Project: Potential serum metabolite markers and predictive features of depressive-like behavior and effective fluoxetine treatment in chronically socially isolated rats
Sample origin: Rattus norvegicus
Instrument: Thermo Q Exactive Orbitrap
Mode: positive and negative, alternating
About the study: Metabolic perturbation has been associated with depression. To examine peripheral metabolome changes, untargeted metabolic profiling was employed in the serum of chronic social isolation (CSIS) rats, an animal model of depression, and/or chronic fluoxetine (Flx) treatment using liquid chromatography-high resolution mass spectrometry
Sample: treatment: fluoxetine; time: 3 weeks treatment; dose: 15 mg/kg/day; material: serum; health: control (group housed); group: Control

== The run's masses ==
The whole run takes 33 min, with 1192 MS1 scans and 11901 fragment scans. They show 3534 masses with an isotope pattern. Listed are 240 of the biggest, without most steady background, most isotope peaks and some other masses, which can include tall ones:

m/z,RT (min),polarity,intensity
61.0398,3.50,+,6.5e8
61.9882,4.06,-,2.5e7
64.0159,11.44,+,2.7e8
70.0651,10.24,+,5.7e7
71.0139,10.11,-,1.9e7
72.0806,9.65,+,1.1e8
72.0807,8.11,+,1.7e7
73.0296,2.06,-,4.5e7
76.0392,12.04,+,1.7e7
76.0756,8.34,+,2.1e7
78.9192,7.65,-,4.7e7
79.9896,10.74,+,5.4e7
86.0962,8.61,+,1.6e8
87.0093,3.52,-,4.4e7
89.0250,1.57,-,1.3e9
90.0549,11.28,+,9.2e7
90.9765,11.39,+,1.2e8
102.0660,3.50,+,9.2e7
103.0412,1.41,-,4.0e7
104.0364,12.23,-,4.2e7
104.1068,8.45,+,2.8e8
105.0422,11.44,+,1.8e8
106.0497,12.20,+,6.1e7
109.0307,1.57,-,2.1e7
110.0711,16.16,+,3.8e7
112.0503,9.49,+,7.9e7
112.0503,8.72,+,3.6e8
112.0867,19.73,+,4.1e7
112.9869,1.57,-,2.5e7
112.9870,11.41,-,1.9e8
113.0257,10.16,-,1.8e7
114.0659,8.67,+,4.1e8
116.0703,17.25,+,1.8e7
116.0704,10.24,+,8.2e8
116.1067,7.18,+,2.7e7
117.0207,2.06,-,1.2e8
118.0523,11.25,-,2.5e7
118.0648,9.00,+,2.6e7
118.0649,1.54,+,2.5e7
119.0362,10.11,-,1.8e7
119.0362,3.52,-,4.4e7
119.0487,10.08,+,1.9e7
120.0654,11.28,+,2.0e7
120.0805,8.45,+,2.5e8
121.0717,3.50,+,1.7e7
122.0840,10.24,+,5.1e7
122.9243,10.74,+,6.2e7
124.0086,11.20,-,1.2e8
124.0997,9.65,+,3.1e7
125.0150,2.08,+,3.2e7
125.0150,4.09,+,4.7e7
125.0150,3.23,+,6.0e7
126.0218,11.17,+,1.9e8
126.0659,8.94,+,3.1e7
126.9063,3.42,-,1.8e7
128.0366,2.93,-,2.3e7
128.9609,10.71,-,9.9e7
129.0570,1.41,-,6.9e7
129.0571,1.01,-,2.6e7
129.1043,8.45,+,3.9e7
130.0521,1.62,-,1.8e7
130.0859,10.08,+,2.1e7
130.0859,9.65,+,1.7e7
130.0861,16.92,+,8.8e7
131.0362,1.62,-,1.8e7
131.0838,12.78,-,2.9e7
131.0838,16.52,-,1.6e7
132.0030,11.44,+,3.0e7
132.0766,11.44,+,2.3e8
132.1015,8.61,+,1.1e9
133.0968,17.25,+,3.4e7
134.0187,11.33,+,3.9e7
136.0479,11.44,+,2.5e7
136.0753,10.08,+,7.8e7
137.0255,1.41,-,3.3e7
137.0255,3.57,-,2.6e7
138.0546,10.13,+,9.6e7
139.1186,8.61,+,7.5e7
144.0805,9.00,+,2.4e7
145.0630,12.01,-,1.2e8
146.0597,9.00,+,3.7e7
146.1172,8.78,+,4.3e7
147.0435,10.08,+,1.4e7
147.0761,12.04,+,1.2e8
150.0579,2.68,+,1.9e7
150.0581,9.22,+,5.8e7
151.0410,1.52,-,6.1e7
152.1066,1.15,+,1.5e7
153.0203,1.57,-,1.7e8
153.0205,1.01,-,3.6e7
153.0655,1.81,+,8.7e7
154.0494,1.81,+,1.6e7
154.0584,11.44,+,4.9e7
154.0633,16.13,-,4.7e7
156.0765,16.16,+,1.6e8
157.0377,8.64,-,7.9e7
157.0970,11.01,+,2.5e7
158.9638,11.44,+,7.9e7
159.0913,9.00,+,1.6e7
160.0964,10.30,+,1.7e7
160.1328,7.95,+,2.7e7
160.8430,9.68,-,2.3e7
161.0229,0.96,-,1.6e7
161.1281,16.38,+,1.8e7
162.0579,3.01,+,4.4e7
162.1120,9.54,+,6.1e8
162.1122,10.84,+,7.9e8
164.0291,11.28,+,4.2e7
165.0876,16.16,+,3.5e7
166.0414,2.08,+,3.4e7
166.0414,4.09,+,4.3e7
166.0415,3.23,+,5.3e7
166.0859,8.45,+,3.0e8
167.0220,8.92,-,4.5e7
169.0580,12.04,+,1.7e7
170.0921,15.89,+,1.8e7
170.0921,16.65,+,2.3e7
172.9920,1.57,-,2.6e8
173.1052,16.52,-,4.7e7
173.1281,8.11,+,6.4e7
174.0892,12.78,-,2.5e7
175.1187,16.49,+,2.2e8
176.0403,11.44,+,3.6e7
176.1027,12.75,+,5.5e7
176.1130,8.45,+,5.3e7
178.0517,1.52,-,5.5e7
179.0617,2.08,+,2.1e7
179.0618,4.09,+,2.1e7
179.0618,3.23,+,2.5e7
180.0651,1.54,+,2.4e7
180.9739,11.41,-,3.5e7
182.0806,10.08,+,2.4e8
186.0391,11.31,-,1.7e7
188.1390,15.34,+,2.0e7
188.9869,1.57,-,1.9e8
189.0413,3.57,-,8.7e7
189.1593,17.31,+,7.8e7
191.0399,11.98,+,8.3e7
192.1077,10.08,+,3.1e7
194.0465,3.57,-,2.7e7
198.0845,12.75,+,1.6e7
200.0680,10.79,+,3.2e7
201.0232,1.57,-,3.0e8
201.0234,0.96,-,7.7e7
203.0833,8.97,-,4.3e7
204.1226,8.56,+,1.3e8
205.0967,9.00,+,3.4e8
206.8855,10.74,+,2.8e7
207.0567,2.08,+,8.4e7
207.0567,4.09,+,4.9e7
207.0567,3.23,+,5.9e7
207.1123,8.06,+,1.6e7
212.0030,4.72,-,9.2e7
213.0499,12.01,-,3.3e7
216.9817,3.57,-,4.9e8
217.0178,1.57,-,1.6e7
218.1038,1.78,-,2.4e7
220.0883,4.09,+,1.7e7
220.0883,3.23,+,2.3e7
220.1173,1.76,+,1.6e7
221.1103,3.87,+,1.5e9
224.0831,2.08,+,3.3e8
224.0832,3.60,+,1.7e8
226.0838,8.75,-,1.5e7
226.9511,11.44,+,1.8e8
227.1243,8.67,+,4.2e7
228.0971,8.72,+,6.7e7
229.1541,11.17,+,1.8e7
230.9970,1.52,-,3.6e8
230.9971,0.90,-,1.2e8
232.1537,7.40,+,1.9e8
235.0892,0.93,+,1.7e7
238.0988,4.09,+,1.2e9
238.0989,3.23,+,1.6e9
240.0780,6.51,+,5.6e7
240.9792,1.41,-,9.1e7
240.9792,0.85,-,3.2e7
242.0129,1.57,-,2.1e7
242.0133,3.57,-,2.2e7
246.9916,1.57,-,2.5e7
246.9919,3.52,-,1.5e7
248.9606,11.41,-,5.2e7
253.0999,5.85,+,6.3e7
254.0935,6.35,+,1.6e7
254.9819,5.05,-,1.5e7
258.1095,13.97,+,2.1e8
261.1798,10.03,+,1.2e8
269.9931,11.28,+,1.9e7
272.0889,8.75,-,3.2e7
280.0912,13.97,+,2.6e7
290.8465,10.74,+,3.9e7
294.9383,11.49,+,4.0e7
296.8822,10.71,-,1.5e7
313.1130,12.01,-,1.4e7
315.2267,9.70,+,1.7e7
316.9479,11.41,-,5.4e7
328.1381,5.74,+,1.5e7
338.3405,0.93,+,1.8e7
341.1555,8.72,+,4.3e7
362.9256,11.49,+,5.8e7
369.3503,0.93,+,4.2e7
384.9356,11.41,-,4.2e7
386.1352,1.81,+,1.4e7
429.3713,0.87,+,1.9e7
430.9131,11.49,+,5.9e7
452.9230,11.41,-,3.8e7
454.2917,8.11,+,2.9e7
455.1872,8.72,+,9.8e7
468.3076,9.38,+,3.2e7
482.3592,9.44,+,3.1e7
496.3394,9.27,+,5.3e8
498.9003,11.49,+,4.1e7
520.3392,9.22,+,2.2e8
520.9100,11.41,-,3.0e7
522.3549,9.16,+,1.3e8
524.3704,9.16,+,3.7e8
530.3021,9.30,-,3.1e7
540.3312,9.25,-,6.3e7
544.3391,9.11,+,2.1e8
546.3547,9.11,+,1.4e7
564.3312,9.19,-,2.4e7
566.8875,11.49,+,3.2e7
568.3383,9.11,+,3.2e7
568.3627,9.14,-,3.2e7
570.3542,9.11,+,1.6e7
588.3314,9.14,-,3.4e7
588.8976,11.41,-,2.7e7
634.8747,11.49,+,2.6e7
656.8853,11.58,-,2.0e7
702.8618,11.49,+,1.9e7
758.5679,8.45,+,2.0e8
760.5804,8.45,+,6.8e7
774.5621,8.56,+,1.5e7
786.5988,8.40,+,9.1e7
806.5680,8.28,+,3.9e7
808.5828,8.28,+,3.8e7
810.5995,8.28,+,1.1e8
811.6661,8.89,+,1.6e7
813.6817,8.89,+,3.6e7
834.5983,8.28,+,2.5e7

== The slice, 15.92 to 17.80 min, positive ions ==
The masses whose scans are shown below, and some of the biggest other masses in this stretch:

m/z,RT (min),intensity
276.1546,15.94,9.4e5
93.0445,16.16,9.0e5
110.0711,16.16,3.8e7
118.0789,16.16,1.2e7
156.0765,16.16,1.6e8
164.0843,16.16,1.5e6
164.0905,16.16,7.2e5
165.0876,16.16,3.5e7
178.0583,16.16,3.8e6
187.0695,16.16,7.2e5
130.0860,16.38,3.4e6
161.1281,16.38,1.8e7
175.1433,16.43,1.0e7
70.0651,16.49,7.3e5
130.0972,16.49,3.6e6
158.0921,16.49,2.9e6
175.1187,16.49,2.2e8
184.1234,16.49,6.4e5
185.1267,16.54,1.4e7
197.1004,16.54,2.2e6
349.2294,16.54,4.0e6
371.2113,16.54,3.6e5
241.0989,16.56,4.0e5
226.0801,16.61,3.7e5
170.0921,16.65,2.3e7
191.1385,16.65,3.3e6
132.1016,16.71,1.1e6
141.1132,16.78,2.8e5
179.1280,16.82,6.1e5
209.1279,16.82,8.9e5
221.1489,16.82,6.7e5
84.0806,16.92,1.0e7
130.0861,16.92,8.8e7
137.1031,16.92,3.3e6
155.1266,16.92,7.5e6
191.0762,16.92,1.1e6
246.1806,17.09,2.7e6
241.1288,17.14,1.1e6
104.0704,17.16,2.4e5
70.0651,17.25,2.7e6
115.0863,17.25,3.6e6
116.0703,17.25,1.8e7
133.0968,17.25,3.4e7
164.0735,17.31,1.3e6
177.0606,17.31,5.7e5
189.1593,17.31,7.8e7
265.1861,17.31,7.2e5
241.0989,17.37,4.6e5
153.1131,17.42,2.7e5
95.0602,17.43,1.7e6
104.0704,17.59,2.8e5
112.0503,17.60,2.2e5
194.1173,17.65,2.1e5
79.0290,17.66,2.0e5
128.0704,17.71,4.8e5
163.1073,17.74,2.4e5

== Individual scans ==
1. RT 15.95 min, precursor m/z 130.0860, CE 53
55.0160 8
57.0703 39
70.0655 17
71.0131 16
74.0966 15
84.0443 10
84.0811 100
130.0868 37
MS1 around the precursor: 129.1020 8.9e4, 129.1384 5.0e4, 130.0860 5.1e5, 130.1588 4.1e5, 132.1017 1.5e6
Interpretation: Likely formula C6H11NO2 ([M+H]+, ion C6H12NO2+). Confidence 0.95. Class: Carboxylic acids and derivatives.
Ranked candidates for C6H11NO2 [M+H]+: Pipecolic acid, O=C(O)C1CCCCN1, p=0.16; 2-iminohexanoic acid, CCCCC(=N)C(=O)O, p=0.04; none of these, p=0.80
Fragment ions: 130.0868 = precursor; 84.0811 = C5H10N+ loss of CH2O2; 84.0443 = C4H6NO+ loss of C2H6O; 74.0966 = C4H12N+ loss of C2O2; 71.0131 = C3H3O2+ loss of C3H9N; 70.0655 = C4H8N+ loss of C2H4O2; 57.0703 = C4H9+ loss of C2H3NO2

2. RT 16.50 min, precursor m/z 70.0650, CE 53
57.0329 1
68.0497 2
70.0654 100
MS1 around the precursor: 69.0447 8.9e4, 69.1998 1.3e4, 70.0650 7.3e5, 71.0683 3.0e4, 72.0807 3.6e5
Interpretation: The ion is C4H8N+.

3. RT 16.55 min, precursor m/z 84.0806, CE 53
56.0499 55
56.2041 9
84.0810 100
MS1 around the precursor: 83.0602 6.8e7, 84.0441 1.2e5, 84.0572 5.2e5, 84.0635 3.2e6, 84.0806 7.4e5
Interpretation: The ion is C5H10N+. This scan alone may not settle the call. Confidence 0.98. The spectrum may be mixed.
Ranked candidates for C5H11NO [M+H-H2O]+: Prolinol, OCC1CCCN1, p=0.16; none of these, p=0.84
Fragment ions: 84.0810 = precursor; 56.0499 = C3H6N+ loss of C2H4

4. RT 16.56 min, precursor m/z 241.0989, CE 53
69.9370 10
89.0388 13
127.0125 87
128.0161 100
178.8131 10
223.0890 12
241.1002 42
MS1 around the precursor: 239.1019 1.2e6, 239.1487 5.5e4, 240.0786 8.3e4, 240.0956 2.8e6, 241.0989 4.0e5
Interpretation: Losses from the precursor: H2O to 223.0890.

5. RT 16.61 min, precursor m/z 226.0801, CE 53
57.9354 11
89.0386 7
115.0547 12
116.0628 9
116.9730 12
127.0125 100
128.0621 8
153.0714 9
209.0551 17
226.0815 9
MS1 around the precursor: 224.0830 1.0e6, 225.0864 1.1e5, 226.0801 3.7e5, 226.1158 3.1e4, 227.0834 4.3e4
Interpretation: The ion is C12H15ClNO+. The selected precursor is its M+2 isotope peak.

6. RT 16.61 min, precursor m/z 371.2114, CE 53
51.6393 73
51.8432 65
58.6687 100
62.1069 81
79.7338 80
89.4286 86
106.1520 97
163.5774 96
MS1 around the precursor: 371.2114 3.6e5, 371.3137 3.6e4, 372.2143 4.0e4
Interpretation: The ion is C12H28N8NaO4+. This ion alone may not settle the call. Some main peaks are unassigned, so the spectrum may be mixed.

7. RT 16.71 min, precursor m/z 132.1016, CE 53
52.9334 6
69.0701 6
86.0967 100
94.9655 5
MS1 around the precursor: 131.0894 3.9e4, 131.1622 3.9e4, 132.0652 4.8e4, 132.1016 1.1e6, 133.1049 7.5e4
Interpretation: Likely formula C6H13NO2 ([M+H]+, ion C6H14NO2+). Confidence 0.82.
Ranked candidates for C6H13NO2 [M+H]+: Leucine, CC(C)CC(N)C(=O)O, p=0.34; Norleucine, CCCCC(N)C(=O)O, p=0.14; Isoleucine, CCC(C)C(N)C(=O)O, p=0.04; none of these, p=0.48
Fragment ions: 86.0967 = C5H12N+ loss of CH2O2; 69.0701 = C5H9+ loss of CH5NO2

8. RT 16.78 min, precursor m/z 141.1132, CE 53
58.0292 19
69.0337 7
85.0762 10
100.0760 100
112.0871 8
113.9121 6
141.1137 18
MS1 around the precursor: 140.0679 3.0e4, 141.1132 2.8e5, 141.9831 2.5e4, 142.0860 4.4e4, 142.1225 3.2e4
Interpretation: The ion is C6H13N4+. Some main peaks are unassigned, so the spectrum may be mixed.

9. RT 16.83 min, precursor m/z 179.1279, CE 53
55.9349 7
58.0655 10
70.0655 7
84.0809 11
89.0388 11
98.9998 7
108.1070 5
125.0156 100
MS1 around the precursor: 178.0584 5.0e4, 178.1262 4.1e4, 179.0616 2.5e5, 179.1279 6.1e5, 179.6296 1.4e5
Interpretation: Unassigned.

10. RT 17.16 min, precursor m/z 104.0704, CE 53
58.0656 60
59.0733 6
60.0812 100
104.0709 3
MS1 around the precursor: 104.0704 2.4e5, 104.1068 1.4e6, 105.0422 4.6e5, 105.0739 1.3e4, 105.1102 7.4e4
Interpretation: Likely formula C4H9NO2 ([M+H]+, ion C4H10NO2+). Confidence 0.74. The spectrum may be mixed.
Fragment ions: 104.0709 = precursor; 60.0812 = C3H10N+ loss of CO2; 58.0656 = C3H8N+ loss of CH2O2

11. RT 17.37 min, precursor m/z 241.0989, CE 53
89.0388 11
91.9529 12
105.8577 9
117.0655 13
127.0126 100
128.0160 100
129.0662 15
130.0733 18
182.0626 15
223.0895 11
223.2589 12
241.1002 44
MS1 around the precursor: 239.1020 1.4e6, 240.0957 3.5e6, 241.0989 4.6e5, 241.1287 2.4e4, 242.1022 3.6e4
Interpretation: Losses from the precursor: H2O to 223.0895.

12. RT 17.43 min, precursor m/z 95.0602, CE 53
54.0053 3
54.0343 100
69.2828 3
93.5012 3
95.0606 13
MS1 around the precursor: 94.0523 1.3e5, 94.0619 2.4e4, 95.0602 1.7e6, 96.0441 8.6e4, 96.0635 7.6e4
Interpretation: The ion is C5H7N2+. Confidence 1.00.
Fragment ions: 95.0606 = precursor; 54.0343 = C3H4N+ loss of C2H3N

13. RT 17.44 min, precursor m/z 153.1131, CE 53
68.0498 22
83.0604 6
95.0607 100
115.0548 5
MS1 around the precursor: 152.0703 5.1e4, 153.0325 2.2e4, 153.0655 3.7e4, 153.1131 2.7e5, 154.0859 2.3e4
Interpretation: Likely formula C7H12N4 ([M+H]+, ion C7H13N4+). Confidence 0.88.
Ranked candidates for C7H12N4 [M+H]+: N'-[2-(1H-imidazol-5-yl)ethyl]ethanimidamide, CC(N)=NCCc1cnc[nH]1, p=0.35; none of these, p=0.65
Fragment ions: 95.0607 = C5H7N2+ loss of C2H6N2; 83.0604 = C4H7N2+ loss of C3H6N2; 68.0498 = C4H6N+ loss of C3H7N3

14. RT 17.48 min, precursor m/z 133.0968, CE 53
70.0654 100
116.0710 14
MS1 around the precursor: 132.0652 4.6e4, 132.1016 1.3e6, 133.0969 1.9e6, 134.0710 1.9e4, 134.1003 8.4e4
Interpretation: Likely Ornithine, NCCCC(N)C(=O)O (C5H12N2O2, [M+H]+). Confidence 0.83.
Ranked candidates for C5H12N2O2 [M+H]+: Ornithine, NCCCC(N)C(=O)O, p=0.83; none of these, p=0.17
Fragment ions: 116.0710 = C5H10NO2+ loss of NH3; 70.0654 = C4H8N+ loss of CH5NO2

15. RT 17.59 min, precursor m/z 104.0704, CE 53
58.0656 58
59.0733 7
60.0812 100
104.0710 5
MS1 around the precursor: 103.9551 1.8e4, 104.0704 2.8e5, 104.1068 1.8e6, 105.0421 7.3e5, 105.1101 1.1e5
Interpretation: Likely formula C4H9NO2 ([M+H]+, ion C4H10NO2+). Confidence 0.74. The spectrum may be mixed.
Fragment ions: 104.0710 = precursor; 60.0812 = C3H10N+ loss of CO2; 58.0656 = C3H8N+ loss of CH2O2

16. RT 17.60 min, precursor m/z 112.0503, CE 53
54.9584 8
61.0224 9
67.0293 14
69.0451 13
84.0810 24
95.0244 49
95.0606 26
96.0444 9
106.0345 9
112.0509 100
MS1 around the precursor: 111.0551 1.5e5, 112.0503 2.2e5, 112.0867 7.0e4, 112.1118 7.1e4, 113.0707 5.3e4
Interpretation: Tentatively Cytosine, N=c1ccnc(O)[nH]1 or a related isomer (C4H5N3O, [M+H]+). The spectrum may be mixed.

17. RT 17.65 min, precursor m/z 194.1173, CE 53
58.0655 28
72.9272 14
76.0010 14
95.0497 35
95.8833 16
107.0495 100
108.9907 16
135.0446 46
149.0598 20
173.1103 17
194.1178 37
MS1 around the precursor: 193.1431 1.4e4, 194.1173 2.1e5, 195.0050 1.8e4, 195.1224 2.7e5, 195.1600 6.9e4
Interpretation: Losses from the precursor: C2H7N to 149.0598, C3H9N to 135.0446.

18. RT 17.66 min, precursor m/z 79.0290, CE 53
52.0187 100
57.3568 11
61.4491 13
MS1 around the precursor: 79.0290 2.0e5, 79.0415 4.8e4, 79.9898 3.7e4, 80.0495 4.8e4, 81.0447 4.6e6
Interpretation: Likely formula C4H2N2 ([M+H]+, ion C4H3N2+). This scan alone may not settle the call. Confidence 0.82.
Ranked candidates for C4H2N2 [M+H]+: fumaronitrile, N#CC=CC#N, p=0.10; 2,6-diazabicyclo[2.2.0]hexa-1(6),2,4-triene, c1nc2ncc1-2, p=0.03; none of these, p=0.87
Fragment ions: 52.0187 = C3H2N+ loss of HCN

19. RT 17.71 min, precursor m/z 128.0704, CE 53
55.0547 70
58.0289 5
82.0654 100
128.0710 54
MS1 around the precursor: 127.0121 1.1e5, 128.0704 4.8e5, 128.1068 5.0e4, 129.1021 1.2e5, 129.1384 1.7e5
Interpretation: Likely formula C6H9NO2 ([M+H]+, ion C6H10NO2+). Confidence 0.77.
Ranked candidates for C6H9NO2 [M+H]+: 2,3,4,5-tetrahydropyridine-2-carboxylic acid, O=C(O)C1CCCC=N1, p=0.12; 4-Methylene-proline, C=C1CNC(C(=O)O)C1, p=0.08; 3-azabicyclo[3.1.0]hexane-2-carboxylic acid, O=C(O)C1NCC2CC21, p=0.05; Baikiain, O=C(O)C1CC=CCN1, p=0.03; none of these, p=0.72
Fragment ions: 128.0710 = precursor; 82.0654 = C5H8N+ loss of CH2O2; 58.0289 = C2H4NO+ loss of C4H6O; 55.0547 = C4H7+ loss of C2H3NO2

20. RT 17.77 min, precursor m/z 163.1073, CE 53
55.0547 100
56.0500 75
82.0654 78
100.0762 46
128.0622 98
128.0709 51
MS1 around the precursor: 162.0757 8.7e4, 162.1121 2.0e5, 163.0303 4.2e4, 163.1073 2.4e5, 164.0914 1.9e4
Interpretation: [M+H]+ of C6H14N2O3; best candidate, uncertain: 5-hydroxylysine, NCC(O)CCC(N)C(=O)O. Confidence 0.59.
Ranked candidates for C6H14N2O3 [M+H]+: 5-hydroxylysine, NCC(O)CCC(N)C(=O)O, p=0.59; 4-hydroxylysine, NCCC(O)CC(N)C(=O)O, p=0.03; none of these, p=0.38
Fragment ions: 128.0709 = C6H10NO2+ loss of H2O + NH3; 100.0762 = C5H10NO+ loss of CH5NO2; 82.0654 = C5H8N+; 56.0500 = C3H6N+; 55.0547 = C4H7+

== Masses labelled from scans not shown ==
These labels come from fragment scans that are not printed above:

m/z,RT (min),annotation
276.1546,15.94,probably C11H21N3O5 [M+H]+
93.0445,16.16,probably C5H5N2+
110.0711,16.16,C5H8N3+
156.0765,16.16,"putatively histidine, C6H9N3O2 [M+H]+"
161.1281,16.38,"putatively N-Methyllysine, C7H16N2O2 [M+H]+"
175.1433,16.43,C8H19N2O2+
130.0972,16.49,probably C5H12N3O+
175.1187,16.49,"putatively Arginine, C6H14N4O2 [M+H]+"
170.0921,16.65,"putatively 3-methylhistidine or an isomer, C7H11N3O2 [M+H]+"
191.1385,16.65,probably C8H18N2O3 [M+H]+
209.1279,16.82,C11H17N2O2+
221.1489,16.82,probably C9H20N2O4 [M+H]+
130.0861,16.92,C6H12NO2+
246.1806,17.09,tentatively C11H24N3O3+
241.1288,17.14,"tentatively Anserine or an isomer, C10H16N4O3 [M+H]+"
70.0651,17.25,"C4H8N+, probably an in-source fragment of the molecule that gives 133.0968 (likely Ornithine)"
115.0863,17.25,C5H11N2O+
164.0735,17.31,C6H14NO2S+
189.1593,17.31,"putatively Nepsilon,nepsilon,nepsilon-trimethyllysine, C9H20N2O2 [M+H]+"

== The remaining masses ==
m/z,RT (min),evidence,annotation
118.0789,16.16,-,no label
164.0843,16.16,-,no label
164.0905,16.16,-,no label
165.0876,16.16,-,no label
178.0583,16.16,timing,probably [M+Na]+ of the molecule that gives 156.0765 (putatively histidine)
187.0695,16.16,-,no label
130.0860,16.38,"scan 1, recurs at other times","probably C6H11NO2 [M+H]+ (perhaps background, or a peak's tail)"
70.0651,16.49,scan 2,probably C4H8N+
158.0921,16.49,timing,probably [M+H-NH3]+ of the molecule that gives 175.1187 (putatively Arginine)
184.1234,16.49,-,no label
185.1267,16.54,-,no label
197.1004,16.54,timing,probably [M+Na]+ of the molecule that gives 175.1187 (putatively Arginine)
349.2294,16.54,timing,probably [2M+H]+ of the molecule that gives 175.1187 (putatively Arginine)
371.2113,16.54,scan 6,probably C12H28N8NaO4+ (the spectrum may be mixed)
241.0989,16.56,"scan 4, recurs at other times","no label (perhaps background, or a peak's tail)"
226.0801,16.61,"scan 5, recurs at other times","perhaps an isotope peak of C12H15ClNO+ (perhaps background, or a peak's tail)"
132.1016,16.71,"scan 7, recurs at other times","probably C6H13NO2 [M+H]+ (perhaps background, or a peak's tail)"
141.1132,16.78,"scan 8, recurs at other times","probably C6H13N4+ (the spectrum may be mixed) (perhaps background, or a peak's tail)"
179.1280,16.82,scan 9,no label
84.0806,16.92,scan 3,probably C5H10N+ (the spectrum may be mixed)
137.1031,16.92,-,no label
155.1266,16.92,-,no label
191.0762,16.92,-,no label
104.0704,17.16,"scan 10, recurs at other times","probably C4H9NO2 [M+H]+ (the spectrum may be mixed) (perhaps background, or a peak's tail)"
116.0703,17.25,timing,probably [M+H-NH3]+ of the molecule that gives 133.0968 (likely Ornithine)
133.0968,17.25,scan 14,"likely Ornithine, C5H12N2O2 [M+H]+"
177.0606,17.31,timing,probably [M+2Na-H]+ of the molecule that gives 133.0968 (likely Ornithine)
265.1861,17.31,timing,probably [2M+H]+ of the molecule that gives 133.0968 (likely Ornithine)
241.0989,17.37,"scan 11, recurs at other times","no label (perhaps background, or a peak's tail)"
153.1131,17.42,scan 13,probably C7H12N4 [M+H]+
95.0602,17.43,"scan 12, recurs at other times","C5H7N2+ (perhaps background, or a peak's tail)"
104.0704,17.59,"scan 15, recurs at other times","probably C4H9NO2 [M+H]+ (the spectrum may be mixed) (perhaps background, or a peak's tail)"
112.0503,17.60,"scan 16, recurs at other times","tentatively Cytosine or an isomer, C4H5N3O [M+H]+ (the spectrum may be mixed) (perhaps background, or a peak's tail)"
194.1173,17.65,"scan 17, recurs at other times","no label (perhaps background, or a peak's tail)"
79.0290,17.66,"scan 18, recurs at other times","probably C4H2N2 [M+H]+ (perhaps background, or a peak's tail)"
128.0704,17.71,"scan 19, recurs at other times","probably C6H9NO2 [M+H]+ (perhaps background, or a peak's tail)"
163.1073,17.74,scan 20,"tentatively 5-hydroxylysine, C6H14N2O3 [M+H]+"

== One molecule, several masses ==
- At 16.16 min, 2 masses probably come from one molecule, putatively histidine (C6H9N3O2): 156.0765 [M+H]+ and 178.0583 [M+Na]+.
- At 16.49 min, 4 masses probably come from one molecule, putatively Arginine (C6H14N4O2): 175.1187 [M+H]+, 197.1004 [M+Na]+, 349.2294 [2M+H]+ and 158.0921 [M+H-NH3]+.
- At 17.25 min, 5 masses probably come from one molecule, likely Ornithine (C5H12N2O2): 133.0968 [M+H]+, 177.0606 [M+2Na-H]+, 265.1861 [2M+H]+, 116.0703 [M+H-NH3]+ and 70.0651 fragment.